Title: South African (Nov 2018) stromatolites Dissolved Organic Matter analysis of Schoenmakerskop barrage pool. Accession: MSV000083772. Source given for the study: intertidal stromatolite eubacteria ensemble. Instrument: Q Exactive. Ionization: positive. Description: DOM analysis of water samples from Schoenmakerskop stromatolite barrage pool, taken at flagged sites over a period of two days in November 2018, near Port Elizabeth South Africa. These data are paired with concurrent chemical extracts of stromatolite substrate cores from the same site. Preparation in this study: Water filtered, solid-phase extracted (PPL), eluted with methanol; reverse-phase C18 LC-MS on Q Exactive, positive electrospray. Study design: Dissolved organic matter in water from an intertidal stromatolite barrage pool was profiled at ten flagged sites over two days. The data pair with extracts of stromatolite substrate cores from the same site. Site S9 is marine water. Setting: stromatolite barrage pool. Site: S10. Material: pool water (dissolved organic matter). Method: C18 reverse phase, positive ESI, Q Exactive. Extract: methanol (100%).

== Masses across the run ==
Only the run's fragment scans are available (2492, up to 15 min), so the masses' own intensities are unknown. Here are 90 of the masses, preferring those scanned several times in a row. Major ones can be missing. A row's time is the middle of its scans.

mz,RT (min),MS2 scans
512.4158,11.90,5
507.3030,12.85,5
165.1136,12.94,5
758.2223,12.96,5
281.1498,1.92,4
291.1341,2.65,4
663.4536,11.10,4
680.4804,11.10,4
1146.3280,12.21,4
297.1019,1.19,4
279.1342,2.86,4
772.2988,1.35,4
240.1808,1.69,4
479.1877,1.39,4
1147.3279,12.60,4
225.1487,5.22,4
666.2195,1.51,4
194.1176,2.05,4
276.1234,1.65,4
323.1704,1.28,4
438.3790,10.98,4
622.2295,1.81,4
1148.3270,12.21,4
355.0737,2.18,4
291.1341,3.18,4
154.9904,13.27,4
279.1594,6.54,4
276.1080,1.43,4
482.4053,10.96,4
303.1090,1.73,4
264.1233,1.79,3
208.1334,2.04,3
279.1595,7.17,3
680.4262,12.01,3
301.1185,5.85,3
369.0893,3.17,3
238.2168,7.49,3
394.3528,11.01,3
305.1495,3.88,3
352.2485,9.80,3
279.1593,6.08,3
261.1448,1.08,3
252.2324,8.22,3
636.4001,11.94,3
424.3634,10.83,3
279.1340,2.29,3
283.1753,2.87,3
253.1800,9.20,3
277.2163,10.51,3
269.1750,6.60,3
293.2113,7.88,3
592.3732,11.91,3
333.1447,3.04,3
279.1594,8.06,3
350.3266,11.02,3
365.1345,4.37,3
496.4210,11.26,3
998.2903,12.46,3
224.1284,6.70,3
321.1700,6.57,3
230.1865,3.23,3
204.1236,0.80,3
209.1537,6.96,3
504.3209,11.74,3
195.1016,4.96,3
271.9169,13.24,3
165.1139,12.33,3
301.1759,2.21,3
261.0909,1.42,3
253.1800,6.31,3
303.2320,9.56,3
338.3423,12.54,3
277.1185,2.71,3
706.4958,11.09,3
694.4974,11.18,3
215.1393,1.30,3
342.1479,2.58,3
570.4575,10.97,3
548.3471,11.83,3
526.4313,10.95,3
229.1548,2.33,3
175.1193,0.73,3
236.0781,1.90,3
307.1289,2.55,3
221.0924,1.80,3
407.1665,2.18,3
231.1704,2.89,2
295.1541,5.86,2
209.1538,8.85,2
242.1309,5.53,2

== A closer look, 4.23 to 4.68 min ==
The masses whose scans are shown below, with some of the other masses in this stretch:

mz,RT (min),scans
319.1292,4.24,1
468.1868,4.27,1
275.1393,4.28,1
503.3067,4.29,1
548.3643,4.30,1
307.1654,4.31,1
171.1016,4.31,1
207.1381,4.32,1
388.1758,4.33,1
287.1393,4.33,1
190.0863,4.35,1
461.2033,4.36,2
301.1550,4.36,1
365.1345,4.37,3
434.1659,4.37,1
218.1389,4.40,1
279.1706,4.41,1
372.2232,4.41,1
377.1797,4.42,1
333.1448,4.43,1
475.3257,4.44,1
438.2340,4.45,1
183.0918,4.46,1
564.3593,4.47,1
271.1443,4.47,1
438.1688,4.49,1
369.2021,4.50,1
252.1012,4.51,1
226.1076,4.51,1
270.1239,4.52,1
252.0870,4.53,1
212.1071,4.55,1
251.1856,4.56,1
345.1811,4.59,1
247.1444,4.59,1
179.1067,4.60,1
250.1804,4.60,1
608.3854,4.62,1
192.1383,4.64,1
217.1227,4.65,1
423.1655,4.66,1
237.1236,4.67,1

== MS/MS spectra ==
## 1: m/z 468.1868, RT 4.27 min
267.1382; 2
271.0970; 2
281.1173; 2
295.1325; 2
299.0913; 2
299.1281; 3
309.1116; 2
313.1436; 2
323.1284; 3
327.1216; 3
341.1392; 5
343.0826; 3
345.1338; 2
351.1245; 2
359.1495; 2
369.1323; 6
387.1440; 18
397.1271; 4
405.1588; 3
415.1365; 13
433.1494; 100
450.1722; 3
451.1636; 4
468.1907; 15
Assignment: Likely formula C22H26O10 ([M+NH4]+, ion C22H30NO10+).
Peak formulas, by exact mass: m/z 468.1907 C22H30NO10+ precursor; m/z 433.1494 C22H25O9+ (H2O + NH3 lost); m/z 387.1440 C21H23O7+; m/z 369.1323 C21H21O6+; m/z 341.1392 C20H21O5+

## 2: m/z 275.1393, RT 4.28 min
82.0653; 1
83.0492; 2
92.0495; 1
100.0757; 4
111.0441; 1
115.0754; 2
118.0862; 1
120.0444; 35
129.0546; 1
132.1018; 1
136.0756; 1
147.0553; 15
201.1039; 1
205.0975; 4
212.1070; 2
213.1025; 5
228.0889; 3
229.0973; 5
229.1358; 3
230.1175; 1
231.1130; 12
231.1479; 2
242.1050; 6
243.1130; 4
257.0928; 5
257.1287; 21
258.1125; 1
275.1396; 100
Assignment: The ion is C15H19N2O3+.
Peak formulas, by exact mass: m/z 275.1396 C15H19N2O3+ precursor; m/z 257.1287 C15H17N2O2+ (H2O lost); m/z 243.1130 C14H15N2O2+ (CH4O lost); m/z 242.1050 C14H14N2O2+•; m/z 231.1130 C13H15N2O2+ (C2H4O lost); m/z 229.0973 C13H13N2O2+ (C2H6O lost); m/z 213.1025 C13H13N2O+ (C2H6O2 lost); m/z 212.1070 C14H14NO+ (CH5NO2 lost); m/z 205.0975 C11H13N2O2+ (C4H6O lost); m/z 147.0553 C8H7N2O+; m/z 120.0444 C7H6NO+; m/z 115.0754 C6H11O2+; m/z 111.0441 C6H7O2+; m/z 100.0757 C5H10NO+; m/z 83.0492 C5H7O+

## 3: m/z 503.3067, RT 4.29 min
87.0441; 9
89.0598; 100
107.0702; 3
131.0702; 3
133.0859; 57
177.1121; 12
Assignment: Putatively undecaethylene glycol (C22H46O12, [M+H]+): OCCOCCOCCOCCOCCOCCOCCOCCOCCOCCOCCO. Class: Organooxygen compounds.
Peak formulas, by exact mass: m/z 177.1121 C8H17O4+; m/z 131.0702 C6H11O3+; m/z 107.0702 C4H11O3+; m/z 89.0598 C4H9O2+; m/z 87.0441 C4H7O2+

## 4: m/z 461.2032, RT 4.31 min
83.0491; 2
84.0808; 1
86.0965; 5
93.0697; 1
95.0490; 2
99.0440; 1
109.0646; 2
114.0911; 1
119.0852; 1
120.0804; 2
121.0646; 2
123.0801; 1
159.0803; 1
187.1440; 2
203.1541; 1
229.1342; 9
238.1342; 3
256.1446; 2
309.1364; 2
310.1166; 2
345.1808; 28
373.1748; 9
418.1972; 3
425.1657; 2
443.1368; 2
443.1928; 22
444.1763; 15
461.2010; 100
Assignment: Likely formula C22H28N4O7 ([M+H]+, ion C22H29N4O7+). Likely class: Pteridines and derivatives.
Peak formulas, by exact mass: m/z 461.2010 C22H29N4O7+ precursor; m/z 444.1763 C22H26N3O7+ (NH3 lost); m/z 443.1928 C22H27N4O6+ (H2O lost); m/z 418.1972 C21H28N3O6+ (HNCO lost); m/z 373.1748 C20H25N2O5+ (C2H4N2O2 lost); m/z 345.1808 C19H25N2O4+; m/z 256.1446 C15H18N3O+; m/z 238.1342 C15H16N3+; m/z 229.1342 C14H17N2O+; m/z 203.1541 C13H19N2+; m/z 187.1440 C9H19N2O2+; m/z 159.0803 C11H11O+; m/z 123.0801 C8H11O+; m/z 121.0646 C8H9O+; m/z 120.0804 C8H10N+; m/z 119.0852 C9H11+; m/z 114.0911 C6H12NO+; m/z 109.0646 C7H9O+; m/z 99.0440 C5H7O2+; m/z 95.0490 C6H7O+; m/z 93.0697 C7H9+; m/z 86.0965 C5H12N+; m/z 84.0808 C5H10N+; m/z 83.0491 C5H7O+

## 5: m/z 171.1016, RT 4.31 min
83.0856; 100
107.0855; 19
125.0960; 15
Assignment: The ion is C9H15O3+. Likely class: Lactones.
Peak formulas, by exact mass: m/z 125.0960 C8H13O+ (CH2O2 lost); m/z 107.0855 C8H11+ (CH2O2 + H2O lost); m/z 83.0856 C6H11+ (C3H4O3 lost)

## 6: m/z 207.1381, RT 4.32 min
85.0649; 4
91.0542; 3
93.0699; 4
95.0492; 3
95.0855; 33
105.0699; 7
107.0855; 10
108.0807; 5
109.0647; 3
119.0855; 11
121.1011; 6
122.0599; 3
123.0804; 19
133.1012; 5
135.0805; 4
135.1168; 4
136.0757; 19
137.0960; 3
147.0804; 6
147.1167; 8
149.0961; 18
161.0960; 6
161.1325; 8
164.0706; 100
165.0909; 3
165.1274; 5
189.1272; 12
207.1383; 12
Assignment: The ion is C13H19O2+.

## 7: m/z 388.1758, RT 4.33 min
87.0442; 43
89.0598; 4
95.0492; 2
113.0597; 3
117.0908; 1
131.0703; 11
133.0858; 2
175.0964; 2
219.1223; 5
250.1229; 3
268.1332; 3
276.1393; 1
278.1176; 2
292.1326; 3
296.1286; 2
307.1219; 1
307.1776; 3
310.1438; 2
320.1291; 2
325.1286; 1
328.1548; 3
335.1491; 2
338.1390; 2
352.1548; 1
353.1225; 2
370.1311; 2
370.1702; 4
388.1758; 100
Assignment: The ion is C21H26NO6+.
Peak formulas, by exact mass: m/z 388.1758 C21H26NO6+ precursor; m/z 338.1390 C20H20NO4+; m/z 335.1491 C18H23O6+ (C3H3N lost); m/z 328.1548 C19H22NO4+ (C2H4O2 lost); m/z 320.1291 C20H18NO3+; m/z 310.1438 C19H20NO3+ (C2H6O3 lost); m/z 296.1286 C18H18NO3+ (C3H8O3 lost); m/z 292.1326 C19H18NO2+; m/z 278.1176 C18H16NO2+; m/z 268.1332 C17H18NO2+; m/z 250.1229 C17H16NO+; m/z 219.1223 C10H19O5+; m/z 175.0964 C8H15O4+; m/z 131.0703 C6H11O3+; m/z 113.0597 C6H9O2+; m/z 87.0442 C4H7O2+

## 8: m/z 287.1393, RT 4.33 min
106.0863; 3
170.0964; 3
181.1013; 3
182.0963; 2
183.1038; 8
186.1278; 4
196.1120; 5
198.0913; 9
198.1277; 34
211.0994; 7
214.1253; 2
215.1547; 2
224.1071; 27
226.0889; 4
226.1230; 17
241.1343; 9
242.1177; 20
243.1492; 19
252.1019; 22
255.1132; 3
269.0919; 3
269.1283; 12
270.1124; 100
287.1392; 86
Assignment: Likely formula C16H18N2O3 ([M+H]+, ion C16H19N2O3+).
Peak formulas, by exact mass: m/z 287.1392 C16H19N2O3+ precursor; m/z 270.1124 C16H16NO3+ (NH3 lost); m/z 269.1283 C16H17N2O2+ (H2O lost); m/z 252.1019 C16H14NO2+ (H2O + NH3 lost); m/z 243.1492 C15H19N2O+ (CO2 lost); m/z 242.1177 C15H16NO2+ (CH3NO lost); m/z 241.1343 C15H17N2O+ (CH2O2 lost); m/z 226.1230 C15H16NO+ (CH3NO2 lost); m/z 224.1071 C15H14NO+ (CH5NO2 lost); m/z 198.1277 C14H16N+ (C2H3NO3 lost); m/z 198.0913 C13H12NO+ (C3H7NO2 lost); m/z 196.1120 C14H14N+ (C2H5NO3 lost); m/z 186.1278 C13H16N+

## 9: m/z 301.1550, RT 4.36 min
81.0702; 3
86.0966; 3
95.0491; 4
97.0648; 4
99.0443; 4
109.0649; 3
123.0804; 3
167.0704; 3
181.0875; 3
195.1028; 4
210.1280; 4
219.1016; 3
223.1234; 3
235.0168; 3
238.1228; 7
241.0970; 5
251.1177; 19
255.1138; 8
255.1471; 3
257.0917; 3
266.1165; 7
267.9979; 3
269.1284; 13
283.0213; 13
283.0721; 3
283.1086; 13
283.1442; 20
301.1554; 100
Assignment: The ion is C17H21N2O3+.
Peak formulas, by exact mass: m/z 301.1554 C17H21N2O3+ precursor; m/z 283.1442 C17H19N2O2+ (H2O lost); m/z 269.1284 C16H17N2O2+ (CH4O lost); m/z 257.0917 C14H13N2O3+ (C3H8 lost); m/z 251.1177 C16H15N2O+; m/z 241.0970 C14H13N2O2+ (C3H8O lost); m/z 238.1228 C16H16NO+ (CH5NO2 lost); m/z 223.1234 C15H15N2+ (C2H6O3 lost); m/z 219.1016 C13H15O3+ (C4H6N2 lost); m/z 210.1280 C15H16N+ (C2H5NO3 lost); m/z 167.0704 C9H11O3+; m/z 123.0804 C8H11O+; m/z 109.0649 C7H9O+; m/z 99.0443 C5H7O2+; m/z 97.0648 C6H9O+; m/z 95.0491 C6H7O+; m/z 86.0966 C5H12N+; m/z 81.0702 C6H9+

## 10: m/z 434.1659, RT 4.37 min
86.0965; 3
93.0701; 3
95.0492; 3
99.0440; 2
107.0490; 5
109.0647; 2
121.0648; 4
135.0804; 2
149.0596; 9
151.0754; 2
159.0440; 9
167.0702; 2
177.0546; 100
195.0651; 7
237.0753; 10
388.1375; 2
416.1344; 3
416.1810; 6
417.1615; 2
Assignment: Formula C18H24O11 ([M+NH4]+), rings plus double bonds: 7. No structure assigned.
Peak formulas, by exact mass: m/z 237.0753 C12H13O5+; m/z 195.0651 C10H11O4+; m/z 177.0546 C10H9O3+; m/z 159.0440 C10H7O2+; m/z 149.0596 C9H9O2+; m/z 107.0490 C7H7O+

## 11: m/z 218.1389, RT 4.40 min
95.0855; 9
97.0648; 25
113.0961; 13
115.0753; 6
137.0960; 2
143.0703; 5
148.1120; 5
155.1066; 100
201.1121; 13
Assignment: The ion is C10H20NO4+.
Peak formulas, by exact mass: m/z 201.1121 C10H17O4+ (NH3 lost); m/z 155.1066 C9H15O2+ (CH5NO2 lost); m/z 143.0703 C7H11O3+ (C3H9NO lost); m/z 115.0753 C6H11O2+; m/z 113.0961 C7H13O+; m/z 97.0648 C6H9O+; m/z 95.0855 C7H11+

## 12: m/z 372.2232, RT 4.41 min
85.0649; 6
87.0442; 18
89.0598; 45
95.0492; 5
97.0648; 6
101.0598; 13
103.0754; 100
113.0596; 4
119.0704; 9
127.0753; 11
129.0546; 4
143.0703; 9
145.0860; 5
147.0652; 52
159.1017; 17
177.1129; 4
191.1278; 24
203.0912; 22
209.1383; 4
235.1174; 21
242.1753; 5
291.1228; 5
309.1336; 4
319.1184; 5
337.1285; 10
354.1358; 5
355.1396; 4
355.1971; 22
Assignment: Likely formula C15H30O9 ([M+NH4]+, ion C15H34NO9+).
Peak formulas, by exact mass: m/z 355.1971 C15H31O9+ (NH3 lost); m/z 242.1753 C13H24NO3+; m/z 209.1383 C9H21O5+; m/z 203.0912 C9H15O5+; m/z 191.1278 C9H19O4+; m/z 177.1129 C8H17O4+; m/z 159.1017 C8H15O3+; m/z 147.0652 C6H11O4+; m/z 145.0860 C7H13O3+; m/z 143.0703 C7H11O3+; m/z 129.0546 C6H9O3+; m/z 127.0753 C7H11O2+; m/z 119.0704 C5H11O3+; m/z 113.0596 C6H9O2+; m/z 103.0754 C5H11O2+; m/z 101.0598 C5H9O2+; m/z 97.0648 C6H9O+; m/z 95.0492 C6H7O+; m/z 89.0598 C4H9O2+; m/z 87.0442 C4H7O2+; m/z 85.0649 C5H9O+

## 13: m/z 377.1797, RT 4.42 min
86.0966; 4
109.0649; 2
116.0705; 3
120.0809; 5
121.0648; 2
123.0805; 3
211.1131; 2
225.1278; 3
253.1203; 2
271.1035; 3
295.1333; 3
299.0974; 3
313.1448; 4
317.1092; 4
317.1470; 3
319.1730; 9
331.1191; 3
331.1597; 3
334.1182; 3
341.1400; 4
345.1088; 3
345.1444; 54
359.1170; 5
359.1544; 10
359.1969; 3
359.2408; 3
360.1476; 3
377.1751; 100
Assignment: Appears at about the same time as scan 12, and the two masses fit one molecule, C15H30O9, as [M+NH4]+ there and [M+Na]+ here. Going by this scan only: By mass alone: 123.0805 C8H11O+, 120.0809 C8H10N+, 116.0705 C5H10NO2+, 86.0966 C5H12N+.

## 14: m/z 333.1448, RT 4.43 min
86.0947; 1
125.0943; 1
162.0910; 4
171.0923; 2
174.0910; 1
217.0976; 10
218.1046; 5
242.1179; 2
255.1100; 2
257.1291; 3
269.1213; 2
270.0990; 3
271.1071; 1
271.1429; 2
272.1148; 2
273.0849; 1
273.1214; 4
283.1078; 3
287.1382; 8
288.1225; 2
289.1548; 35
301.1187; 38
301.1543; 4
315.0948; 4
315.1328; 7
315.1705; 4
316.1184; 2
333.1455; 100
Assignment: Best ion formula, uncertain: C17H21N2O5+.
Peak formulas, by exact mass: m/z 333.1455 C17H21N2O5+ precursor; m/z 316.1184 C17H18NO5+ (NH3 lost); m/z 315.1328 C17H19N2O4+ (H2O lost); m/z 301.1187 C16H17N2O4+ (CH4O lost); m/z 289.1548 C16H21N2O3+ (CO2 lost); m/z 288.1225 C16H18NO4+ (CH3NO lost); m/z 287.1382 C16H19N2O3+ (CH2O2 lost); m/z 283.1078 C16H15N2O3+; m/z 257.1291 C15H17N2O2+ (C2H4O3 lost); m/z 242.1179 C15H16NO2+ (C2H5NO3 lost); m/z 218.1046 C12H14N2O2+•; m/z 217.0976 C12H13N2O2+; m/z 171.0923 C11H11N2+; m/z 162.0910 C10H12NO+

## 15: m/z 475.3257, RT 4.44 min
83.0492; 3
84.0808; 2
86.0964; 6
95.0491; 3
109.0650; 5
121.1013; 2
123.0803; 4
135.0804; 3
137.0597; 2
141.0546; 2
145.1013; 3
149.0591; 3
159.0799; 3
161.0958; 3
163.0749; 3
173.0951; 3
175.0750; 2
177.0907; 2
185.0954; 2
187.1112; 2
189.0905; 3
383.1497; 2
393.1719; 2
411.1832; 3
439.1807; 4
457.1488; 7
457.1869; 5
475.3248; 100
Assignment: The ion is C24H44N4NaO4+. Likely class: Lactams. Another ion of the same compound would help confirm this.
Peak formulas, by exact mass: m/z 475.3248 C24H44N4NaO4+ precursor; m/z 189.0905 C12H13O2+; m/z 187.1112 C13H15O+; m/z 185.0954 C13H13O+; m/z 177.0907 C11H13O2+; m/z 175.0750 C11H11O2+; m/z 163.0749 C10H11O2+; m/z 161.0958 C11H13O+; m/z 159.0799 C11H11O+; m/z 149.0591 C9H9O2+; m/z 145.1013 C11H13+; m/z 141.0546 C7H9O3+; m/z 137.0597 C8H9O2+; m/z 135.0804 C9H11O+; m/z 123.0803 C8H11O+; m/z 109.0650 C7H9O+; m/z 95.0491 C6H7O+; m/z 86.0964 C5H12N+; m/z 84.0808 C5H10N+; m/z 83.0492 C5H7O+

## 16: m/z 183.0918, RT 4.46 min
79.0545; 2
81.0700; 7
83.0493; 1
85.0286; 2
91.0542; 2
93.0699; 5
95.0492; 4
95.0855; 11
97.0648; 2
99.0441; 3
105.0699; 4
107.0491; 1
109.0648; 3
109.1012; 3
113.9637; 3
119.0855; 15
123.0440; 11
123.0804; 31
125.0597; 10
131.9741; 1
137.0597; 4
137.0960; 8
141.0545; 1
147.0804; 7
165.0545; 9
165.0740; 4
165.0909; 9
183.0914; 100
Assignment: By mass alone: 119.0855 C9H11+, 109.1012 C8H13+, 105.0699 C8H9+, 95.0855 C7H11+, 93.0699 C7H9+, 91.0542 C7H7+, 81.0700 C6H9+, 79.0545 C6H7+.

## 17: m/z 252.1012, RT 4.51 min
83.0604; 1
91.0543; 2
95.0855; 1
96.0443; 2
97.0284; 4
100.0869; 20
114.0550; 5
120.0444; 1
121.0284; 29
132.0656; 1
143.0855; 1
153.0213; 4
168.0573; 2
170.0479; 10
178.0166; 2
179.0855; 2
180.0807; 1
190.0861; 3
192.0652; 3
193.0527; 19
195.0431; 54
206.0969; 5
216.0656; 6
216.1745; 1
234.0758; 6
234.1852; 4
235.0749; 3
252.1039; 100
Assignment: Ranked ion formulas (unconfirmed): C8H18N3O4S+, score 0.83. The first would be C8H17N3O4S as [M+H]+. Under C8H18N3O4S+: assigned product ions: 235.0749 C8H15N2O4S+, 195.0431 C5H11N2O4S+, 193.0527 C7H13O4S+, 170.0479 C4H12NO4S+, 153.0213 C4H9O4S+, 121.0284 C7H5O2+, 114.0550 C5H8NO2+, 100.0869 C4H10N3+, 97.0284 C5H5O2+, 91.0543 C7H7+.

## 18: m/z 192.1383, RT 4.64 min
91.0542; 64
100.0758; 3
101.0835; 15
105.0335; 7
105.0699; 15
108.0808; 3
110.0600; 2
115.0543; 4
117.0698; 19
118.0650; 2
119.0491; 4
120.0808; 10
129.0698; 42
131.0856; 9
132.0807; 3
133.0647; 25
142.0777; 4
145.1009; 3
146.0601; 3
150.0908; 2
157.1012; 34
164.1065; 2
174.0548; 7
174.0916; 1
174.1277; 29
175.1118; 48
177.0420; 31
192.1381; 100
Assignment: Likely formula C12H17NO ([M+H]+, ion C12H18NO+).
Peak formulas, by exact mass: m/z 192.1381 C12H18NO+ precursor; m/z 175.1118 C12H15O+ (NH3 lost); m/z 174.1277 C12H16N+ (H2O lost); m/z 157.1012 C12H13+ (H2O + NH3 lost); m/z 145.1009 C11H13+ (CH5NO lost); m/z 133.0647 C9H9O+ (C3H9N lost); m/z 132.0807 C9H10N+ (C3H8O lost); m/z 131.0856 C10H11+ (C2H7NO lost); m/z 129.0698 C10H9+; m/z 120.0808 C8H10N+ (C4H8O lost); m/z 119.0491 C8H7O+ (C4H11N lost); m/z 117.0698 C9H9+ (C3H9NO lost); m/z 115.0543 C9H7+; m/z 108.0808 C7H10N+ (C5H8O lost); m/z 105.0699 C8H9+ (C4H9NO lost); m/z 105.0335 C7H5O+ (C5H13N lost); m/z 100.0758 C5H10NO+ (C7H8 lost); m/z 91.0542 C7H7+

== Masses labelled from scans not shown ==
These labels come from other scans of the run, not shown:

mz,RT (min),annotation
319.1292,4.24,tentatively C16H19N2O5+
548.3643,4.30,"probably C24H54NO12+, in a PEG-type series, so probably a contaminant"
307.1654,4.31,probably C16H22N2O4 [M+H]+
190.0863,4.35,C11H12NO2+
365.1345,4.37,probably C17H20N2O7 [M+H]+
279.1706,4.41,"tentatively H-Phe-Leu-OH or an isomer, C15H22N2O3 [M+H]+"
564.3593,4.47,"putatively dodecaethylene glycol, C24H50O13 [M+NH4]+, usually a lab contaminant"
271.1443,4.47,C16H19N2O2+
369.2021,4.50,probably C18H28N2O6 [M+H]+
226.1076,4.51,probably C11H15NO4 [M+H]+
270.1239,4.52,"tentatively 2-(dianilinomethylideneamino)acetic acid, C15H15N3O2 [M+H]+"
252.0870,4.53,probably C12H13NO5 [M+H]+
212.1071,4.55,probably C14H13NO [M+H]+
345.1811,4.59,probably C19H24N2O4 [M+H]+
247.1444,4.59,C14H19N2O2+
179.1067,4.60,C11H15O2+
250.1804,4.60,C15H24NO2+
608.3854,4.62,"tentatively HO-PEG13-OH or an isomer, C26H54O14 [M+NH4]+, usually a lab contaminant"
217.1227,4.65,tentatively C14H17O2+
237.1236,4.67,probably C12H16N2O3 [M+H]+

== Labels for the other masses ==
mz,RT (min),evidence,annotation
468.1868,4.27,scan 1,probably C22H26O10 [M+NH4]+
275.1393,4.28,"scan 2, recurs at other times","C15H19N2O3+ (perhaps background, or a peak's tail)"
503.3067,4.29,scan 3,"putatively undecaethylene glycol, C22H46O12 [M+H]+, usually a lab contaminant"
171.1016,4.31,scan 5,C9H15O3+
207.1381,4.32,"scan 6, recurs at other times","probably C13H19O2+ (perhaps background, or a peak's tail)"
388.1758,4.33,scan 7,C21H26NO6+
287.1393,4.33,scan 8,probably C16H18N2O3 [M+H]+
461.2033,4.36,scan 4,probably C22H28N4O7 [M+H]+
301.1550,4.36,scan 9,C17H21N2O3+
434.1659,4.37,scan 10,probably C18H24O11 [M+NH4]+
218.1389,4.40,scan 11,C10H20NO4+
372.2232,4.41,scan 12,probably C15H30O9 [M+NH4]+
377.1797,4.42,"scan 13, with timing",probably [M+Na]+ of the molecule that gives 372.2232 (C15H30O9)
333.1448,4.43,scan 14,tentatively C17H21N2O5+
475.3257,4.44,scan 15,probably C24H44N4NaO4+
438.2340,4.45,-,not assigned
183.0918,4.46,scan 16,not assigned
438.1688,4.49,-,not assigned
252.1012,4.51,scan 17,not assigned
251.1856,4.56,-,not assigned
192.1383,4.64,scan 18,probably C12H17NO [M+H]+
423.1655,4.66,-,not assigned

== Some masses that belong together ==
- At 4.41 min, 2 masses probably come from one molecule, C15H30O9: 372.2232 [M+NH4]+ and 377.1797 [M+Na]+.